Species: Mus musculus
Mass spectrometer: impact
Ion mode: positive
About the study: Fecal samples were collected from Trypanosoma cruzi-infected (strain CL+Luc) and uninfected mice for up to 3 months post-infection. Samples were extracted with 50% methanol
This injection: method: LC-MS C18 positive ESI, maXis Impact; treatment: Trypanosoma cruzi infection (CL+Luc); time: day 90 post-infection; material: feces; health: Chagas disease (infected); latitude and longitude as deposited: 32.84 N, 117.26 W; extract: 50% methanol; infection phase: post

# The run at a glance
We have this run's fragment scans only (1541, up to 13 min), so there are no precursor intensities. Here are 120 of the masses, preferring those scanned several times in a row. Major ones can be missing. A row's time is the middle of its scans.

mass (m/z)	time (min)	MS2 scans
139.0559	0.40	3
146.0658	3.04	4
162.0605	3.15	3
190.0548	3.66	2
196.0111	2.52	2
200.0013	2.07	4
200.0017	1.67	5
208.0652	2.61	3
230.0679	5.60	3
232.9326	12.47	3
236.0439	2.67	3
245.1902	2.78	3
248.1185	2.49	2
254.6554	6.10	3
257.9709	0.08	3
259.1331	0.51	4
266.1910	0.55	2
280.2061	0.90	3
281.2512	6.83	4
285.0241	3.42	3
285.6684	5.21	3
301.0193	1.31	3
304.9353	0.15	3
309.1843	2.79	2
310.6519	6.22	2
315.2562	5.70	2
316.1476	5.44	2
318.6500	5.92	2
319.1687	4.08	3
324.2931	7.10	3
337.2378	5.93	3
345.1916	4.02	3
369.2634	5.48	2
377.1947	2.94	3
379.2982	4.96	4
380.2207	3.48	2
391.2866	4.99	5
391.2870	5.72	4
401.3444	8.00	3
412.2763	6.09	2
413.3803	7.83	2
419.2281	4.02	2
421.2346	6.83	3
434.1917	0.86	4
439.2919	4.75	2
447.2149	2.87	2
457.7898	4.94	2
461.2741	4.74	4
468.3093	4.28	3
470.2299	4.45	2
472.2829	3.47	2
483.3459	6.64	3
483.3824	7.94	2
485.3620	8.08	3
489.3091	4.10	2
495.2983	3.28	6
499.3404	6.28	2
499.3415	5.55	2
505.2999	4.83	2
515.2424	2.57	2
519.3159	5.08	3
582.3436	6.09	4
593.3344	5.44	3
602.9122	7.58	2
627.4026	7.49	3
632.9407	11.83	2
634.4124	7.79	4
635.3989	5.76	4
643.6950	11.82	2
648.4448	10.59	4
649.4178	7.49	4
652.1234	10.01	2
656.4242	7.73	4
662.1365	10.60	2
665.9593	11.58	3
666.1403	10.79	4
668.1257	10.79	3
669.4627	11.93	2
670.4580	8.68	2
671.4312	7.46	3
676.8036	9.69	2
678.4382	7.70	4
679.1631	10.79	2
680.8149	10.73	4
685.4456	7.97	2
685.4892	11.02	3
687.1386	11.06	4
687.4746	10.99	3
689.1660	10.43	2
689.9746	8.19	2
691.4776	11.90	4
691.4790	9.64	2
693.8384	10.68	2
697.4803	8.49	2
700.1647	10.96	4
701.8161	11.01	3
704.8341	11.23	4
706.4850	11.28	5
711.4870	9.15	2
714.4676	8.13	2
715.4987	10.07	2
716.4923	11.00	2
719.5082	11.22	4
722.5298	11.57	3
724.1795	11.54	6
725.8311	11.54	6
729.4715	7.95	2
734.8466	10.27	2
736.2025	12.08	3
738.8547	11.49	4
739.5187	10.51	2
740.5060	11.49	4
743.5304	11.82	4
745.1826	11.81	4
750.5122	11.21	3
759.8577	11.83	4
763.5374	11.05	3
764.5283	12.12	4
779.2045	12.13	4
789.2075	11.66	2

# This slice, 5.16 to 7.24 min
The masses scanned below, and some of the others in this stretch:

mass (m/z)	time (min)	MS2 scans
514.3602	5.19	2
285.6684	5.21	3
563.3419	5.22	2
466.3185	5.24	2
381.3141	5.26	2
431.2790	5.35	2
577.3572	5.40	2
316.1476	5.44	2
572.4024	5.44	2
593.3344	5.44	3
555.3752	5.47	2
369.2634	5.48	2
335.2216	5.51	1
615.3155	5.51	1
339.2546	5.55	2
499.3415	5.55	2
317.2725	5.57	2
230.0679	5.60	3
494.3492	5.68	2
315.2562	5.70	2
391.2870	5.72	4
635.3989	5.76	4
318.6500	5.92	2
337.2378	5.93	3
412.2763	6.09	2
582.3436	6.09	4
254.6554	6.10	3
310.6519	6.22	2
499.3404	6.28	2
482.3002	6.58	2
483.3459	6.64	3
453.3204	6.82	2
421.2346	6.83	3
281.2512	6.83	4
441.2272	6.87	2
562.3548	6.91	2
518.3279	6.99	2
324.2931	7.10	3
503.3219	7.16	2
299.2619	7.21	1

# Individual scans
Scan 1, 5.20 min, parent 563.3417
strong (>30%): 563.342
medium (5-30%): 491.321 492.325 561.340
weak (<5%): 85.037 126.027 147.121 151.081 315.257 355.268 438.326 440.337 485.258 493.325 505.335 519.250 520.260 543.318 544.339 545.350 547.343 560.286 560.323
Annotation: Best ion formula, uncertain: C27H51N2O8S+. A better scan would help confirm this.
Structure candidates for C27H50N2O8S [M+H]+, most likely first: C[N+](C)(C)CC(CC(=O)[O-])OC(=O)CCCCCCCC=CCCCCCCCC(=O)NCCS(=O)(=O)O (in silico): 0.10; not listed: 0.90
Peak formulas, by exact mass: 147.121 = C8H19S+; 315.257 = C18H35O4+; 440.337 = C25H46NO5+; 485.258 = C25H41O7S+; 491.321 = C24H47N2O6S+ loss of C3H4O2; 505.335 = C25H49N2O6S+ loss of C2H2O2

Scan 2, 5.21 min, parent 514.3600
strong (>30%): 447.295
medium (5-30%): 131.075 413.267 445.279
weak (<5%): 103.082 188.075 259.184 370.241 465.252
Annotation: Likely formula C24H48O10 ([M+NH4]+, ion C24H52NO10+). A better scan would help confirm this.
Structure candidates for C24H48O10 [M+NH4]+, most likely first: CC(O)COC(C)COC(C)COC(C)COC(C)COC(C)COC(C)COC(C)C(=O)O (in silico): 0.13; not listed: 0.87
Peak formulas, by exact mass: 447.295 = C23H43O8+

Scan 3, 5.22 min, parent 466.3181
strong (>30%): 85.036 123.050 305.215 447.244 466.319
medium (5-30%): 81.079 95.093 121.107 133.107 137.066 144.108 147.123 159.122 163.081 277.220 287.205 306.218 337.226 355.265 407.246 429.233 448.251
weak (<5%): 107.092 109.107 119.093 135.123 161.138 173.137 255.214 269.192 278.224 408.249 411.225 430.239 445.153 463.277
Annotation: Likely formula C26H43NO6 ([M+H]+, ion C26H44NO6+).

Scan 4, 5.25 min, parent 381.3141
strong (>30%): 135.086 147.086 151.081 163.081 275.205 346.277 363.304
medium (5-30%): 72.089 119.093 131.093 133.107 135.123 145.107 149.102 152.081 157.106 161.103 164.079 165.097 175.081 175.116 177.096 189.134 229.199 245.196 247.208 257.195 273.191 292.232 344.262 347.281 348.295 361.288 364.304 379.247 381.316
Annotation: Best ion formula, uncertain: C22H41N2O3+. Much of the strong signal is not assigned to this ion.

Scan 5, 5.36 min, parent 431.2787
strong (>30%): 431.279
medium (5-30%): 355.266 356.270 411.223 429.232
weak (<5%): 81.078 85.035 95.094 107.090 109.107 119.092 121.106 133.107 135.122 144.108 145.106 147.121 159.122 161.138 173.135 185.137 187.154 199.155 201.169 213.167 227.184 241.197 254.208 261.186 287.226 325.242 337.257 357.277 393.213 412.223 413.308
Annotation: cholic acid, CC(CCC(=O)O)C1CCC2C3C(O)CC4CC(O)CCC4(C)C3CC(O)C12C or a close isomer (C24H40O5, [M+Na]+).

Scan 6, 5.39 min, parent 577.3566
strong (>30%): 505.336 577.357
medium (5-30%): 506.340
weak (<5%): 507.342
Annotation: Likely formula C27H54O11 ([M+Na]+, ion C27H54NaO11+). Class: Organooxygen compounds. Another ion of the same compound would help confirm this.

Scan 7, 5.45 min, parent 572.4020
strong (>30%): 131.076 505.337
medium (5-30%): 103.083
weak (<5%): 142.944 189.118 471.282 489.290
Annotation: Comes out with scan 6, and together they fit one molecule, C27H54O11, as [M+Na]+ there and [M+NH4]+ here. The ion is then C27H58NO11+.
Structure candidates for C27H54O11 [M+NH4]+, most likely first: CC(O)COC(C)COC(C)COC(C)COC(C)COC(C)COC(C)COC(C)COC(C)C(=O)O (in silico): 0.19; CC(O)COC(C)COC(C)COC(C)C(=O)OC(C)COC(C)COC(C)COC(C)COC(C)CO: 0.06; CC(O)COC(C)COC(C)COC(C)COC(C)COC(C)COC(C)COC(C)COCCC(=O)O: 0.03; not listed: 0.72
Peak formulas, by exact mass: 505.337 = C26H49O9+

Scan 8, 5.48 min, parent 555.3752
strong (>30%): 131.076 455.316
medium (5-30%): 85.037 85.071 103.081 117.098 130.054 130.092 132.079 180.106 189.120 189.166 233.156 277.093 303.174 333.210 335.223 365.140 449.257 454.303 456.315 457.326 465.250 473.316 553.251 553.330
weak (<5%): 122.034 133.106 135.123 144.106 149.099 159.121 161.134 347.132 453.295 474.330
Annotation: Elutes with scan 6, and together they fit one molecule, C27H54O11, as [M+Na]+ there and [M+H]+ here. That would make the ion C27H55O11+.

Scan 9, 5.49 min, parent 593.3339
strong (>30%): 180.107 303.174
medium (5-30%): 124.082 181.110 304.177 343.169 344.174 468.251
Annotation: Appears at about the same time as scan 6, and together they fit one molecule, C27H54O11, as [M+Na]+ there and [M+K]+ here. Going by this scan only: Ion formula C33H45N4O6+; adduct and structure open.

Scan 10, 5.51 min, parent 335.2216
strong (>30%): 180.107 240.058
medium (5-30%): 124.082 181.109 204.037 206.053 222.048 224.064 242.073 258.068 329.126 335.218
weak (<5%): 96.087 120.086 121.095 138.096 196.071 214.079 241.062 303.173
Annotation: Best ion formula, uncertain: C20H31O4+. A better scan would help confirm this. Much of the strong signal is not assigned to this ion.

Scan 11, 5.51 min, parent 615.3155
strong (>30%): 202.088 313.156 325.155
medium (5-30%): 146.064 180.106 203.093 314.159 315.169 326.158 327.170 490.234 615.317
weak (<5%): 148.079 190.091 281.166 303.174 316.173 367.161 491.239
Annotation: Tentatively Urobilinogen, CCC1=C(C)C(Cc2[nH]c(Cc3[nH]c(CC4NC(=O)C(C)=C4CC)c(C)c3CCC(=O)O)c(CCC(=O)O)c2C)NC1=O (C33H44N4O6, [M+Na]+).
Structure candidates for C33H44N4O6 [M+Na]+, most likely first: Urobilinogen, CCC1=C(C)C(Cc2[nH]c(Cc3[nH]c(CC4NC(=O)C(C)=C4CC)c(C)c3CCC(=O)O)c(CCC(=O)O)c2C)NC1=O: 0.56; CCC1=C(C)C(Cc2[nH]c(Cc3[nH]c(CC4NC(=O)C(CC)=C4C)c(C)c3CCC(=O)O)c(CCC(=O)O)c2C)NC1=O: 0.16; not listed: 0.28
Peak formulas, by exact mass: 202.088 = C12H12NO2+; 615.317 = precursor

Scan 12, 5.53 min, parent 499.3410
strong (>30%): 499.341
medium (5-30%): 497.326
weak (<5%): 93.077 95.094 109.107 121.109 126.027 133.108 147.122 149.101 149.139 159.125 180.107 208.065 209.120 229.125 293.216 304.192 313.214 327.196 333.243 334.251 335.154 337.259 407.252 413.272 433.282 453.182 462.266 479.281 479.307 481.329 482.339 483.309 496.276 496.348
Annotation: Best ion formula, uncertain: C29H48NaO5+. A better scan would help confirm this.

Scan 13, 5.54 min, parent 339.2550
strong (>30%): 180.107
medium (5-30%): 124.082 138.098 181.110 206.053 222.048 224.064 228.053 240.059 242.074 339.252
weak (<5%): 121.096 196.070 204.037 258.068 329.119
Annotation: Ion formula C18H36NaO4+; adduct and structure open. Another ion of the same compound would help confirm this. Much of the strong signal is not assigned to this ion.

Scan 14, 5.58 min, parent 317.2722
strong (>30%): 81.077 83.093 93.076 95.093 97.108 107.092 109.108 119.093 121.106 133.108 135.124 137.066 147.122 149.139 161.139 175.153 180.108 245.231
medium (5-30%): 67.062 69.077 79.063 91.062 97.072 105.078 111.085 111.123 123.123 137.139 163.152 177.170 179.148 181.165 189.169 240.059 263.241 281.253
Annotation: Likely formula C18H36O4 ([M+H]+, ion C18H37O4+). Much of the strong signal is not assigned to this ion.

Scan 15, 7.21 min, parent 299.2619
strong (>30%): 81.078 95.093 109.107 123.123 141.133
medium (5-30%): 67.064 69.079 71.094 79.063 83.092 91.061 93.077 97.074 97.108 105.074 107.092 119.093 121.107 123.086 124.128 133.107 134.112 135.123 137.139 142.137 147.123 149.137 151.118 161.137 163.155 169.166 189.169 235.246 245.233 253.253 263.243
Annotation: Precursor loses CH2O2 + H2O to 235.246.

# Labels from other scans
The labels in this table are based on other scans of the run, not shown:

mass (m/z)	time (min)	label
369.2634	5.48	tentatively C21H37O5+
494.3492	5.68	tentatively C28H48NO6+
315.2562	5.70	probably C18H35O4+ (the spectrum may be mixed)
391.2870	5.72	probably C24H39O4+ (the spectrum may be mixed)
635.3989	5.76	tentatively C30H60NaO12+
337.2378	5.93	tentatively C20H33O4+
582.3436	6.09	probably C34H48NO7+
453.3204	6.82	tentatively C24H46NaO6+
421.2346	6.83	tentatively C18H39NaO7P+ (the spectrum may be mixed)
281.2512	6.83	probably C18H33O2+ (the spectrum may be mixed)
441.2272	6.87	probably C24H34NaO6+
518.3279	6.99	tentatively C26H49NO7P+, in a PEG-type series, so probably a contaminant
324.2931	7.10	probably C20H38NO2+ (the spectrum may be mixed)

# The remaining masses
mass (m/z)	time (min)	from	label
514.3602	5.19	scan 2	probably C24H48O10 [M+NH4]+
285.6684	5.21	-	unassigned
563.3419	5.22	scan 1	tentatively C27H51N2O8S+
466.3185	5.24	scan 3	probably C26H43NO6 [M+H]+
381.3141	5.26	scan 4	tentatively C22H41N2O3+ (the spectrum may be mixed)
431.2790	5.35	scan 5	likely cholic acid or an isomer, C24H40O5 [M+Na]+
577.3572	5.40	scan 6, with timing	probably [M+Na]+ of the molecule that gives 572.4024 (C27H54O11)
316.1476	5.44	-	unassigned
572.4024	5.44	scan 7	probably C27H54O11 [M+NH4]+
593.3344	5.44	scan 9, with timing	probably [M+H]+ of the molecule that gives 615.3155 (tentatively Urobilinogen)
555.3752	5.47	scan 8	tentatively C27H55O11+ (the spectrum may be mixed)
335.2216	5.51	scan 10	tentatively C20H31O4+ (the spectrum may be mixed)
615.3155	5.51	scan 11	tentatively Urobilinogen, C33H44N4O6 [M+Na]+
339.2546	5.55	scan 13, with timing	probably [M+Na]+ of the molecule that gives 317.2725 (C18H36O4)
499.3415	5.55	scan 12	tentatively C29H48NaO5+
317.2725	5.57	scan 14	probably C18H36O4 [M+H]+ (the spectrum may be mixed)
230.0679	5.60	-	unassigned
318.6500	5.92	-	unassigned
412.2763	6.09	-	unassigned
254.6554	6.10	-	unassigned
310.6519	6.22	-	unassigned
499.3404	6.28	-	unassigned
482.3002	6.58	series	likely a PEG-type polymer or detergent, in a series 44.026 Da apart in neutral mass
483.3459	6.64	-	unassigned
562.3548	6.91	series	likely a PEG-type polymer or detergent, in a series 44.026 Da apart in neutral mass
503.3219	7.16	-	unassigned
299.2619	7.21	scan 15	unassigned

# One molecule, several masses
- At 5.44 min, 2 masses probably come from one molecule, C27H54O11: 572.4024 [M+NH4]+ and 577.3572 [M+Na]+.
- At 5.51 min, 2 masses probably come from one molecule, tentatively Urobilinogen (C33H44N4O6): 615.3155 [M+Na]+ and 593.3344 [M+H]+.
- At 5.57 min, 2 masses probably come from one molecule, C18H36O4: 317.2725 [M+H]+ and 339.2546 [M+Na]+.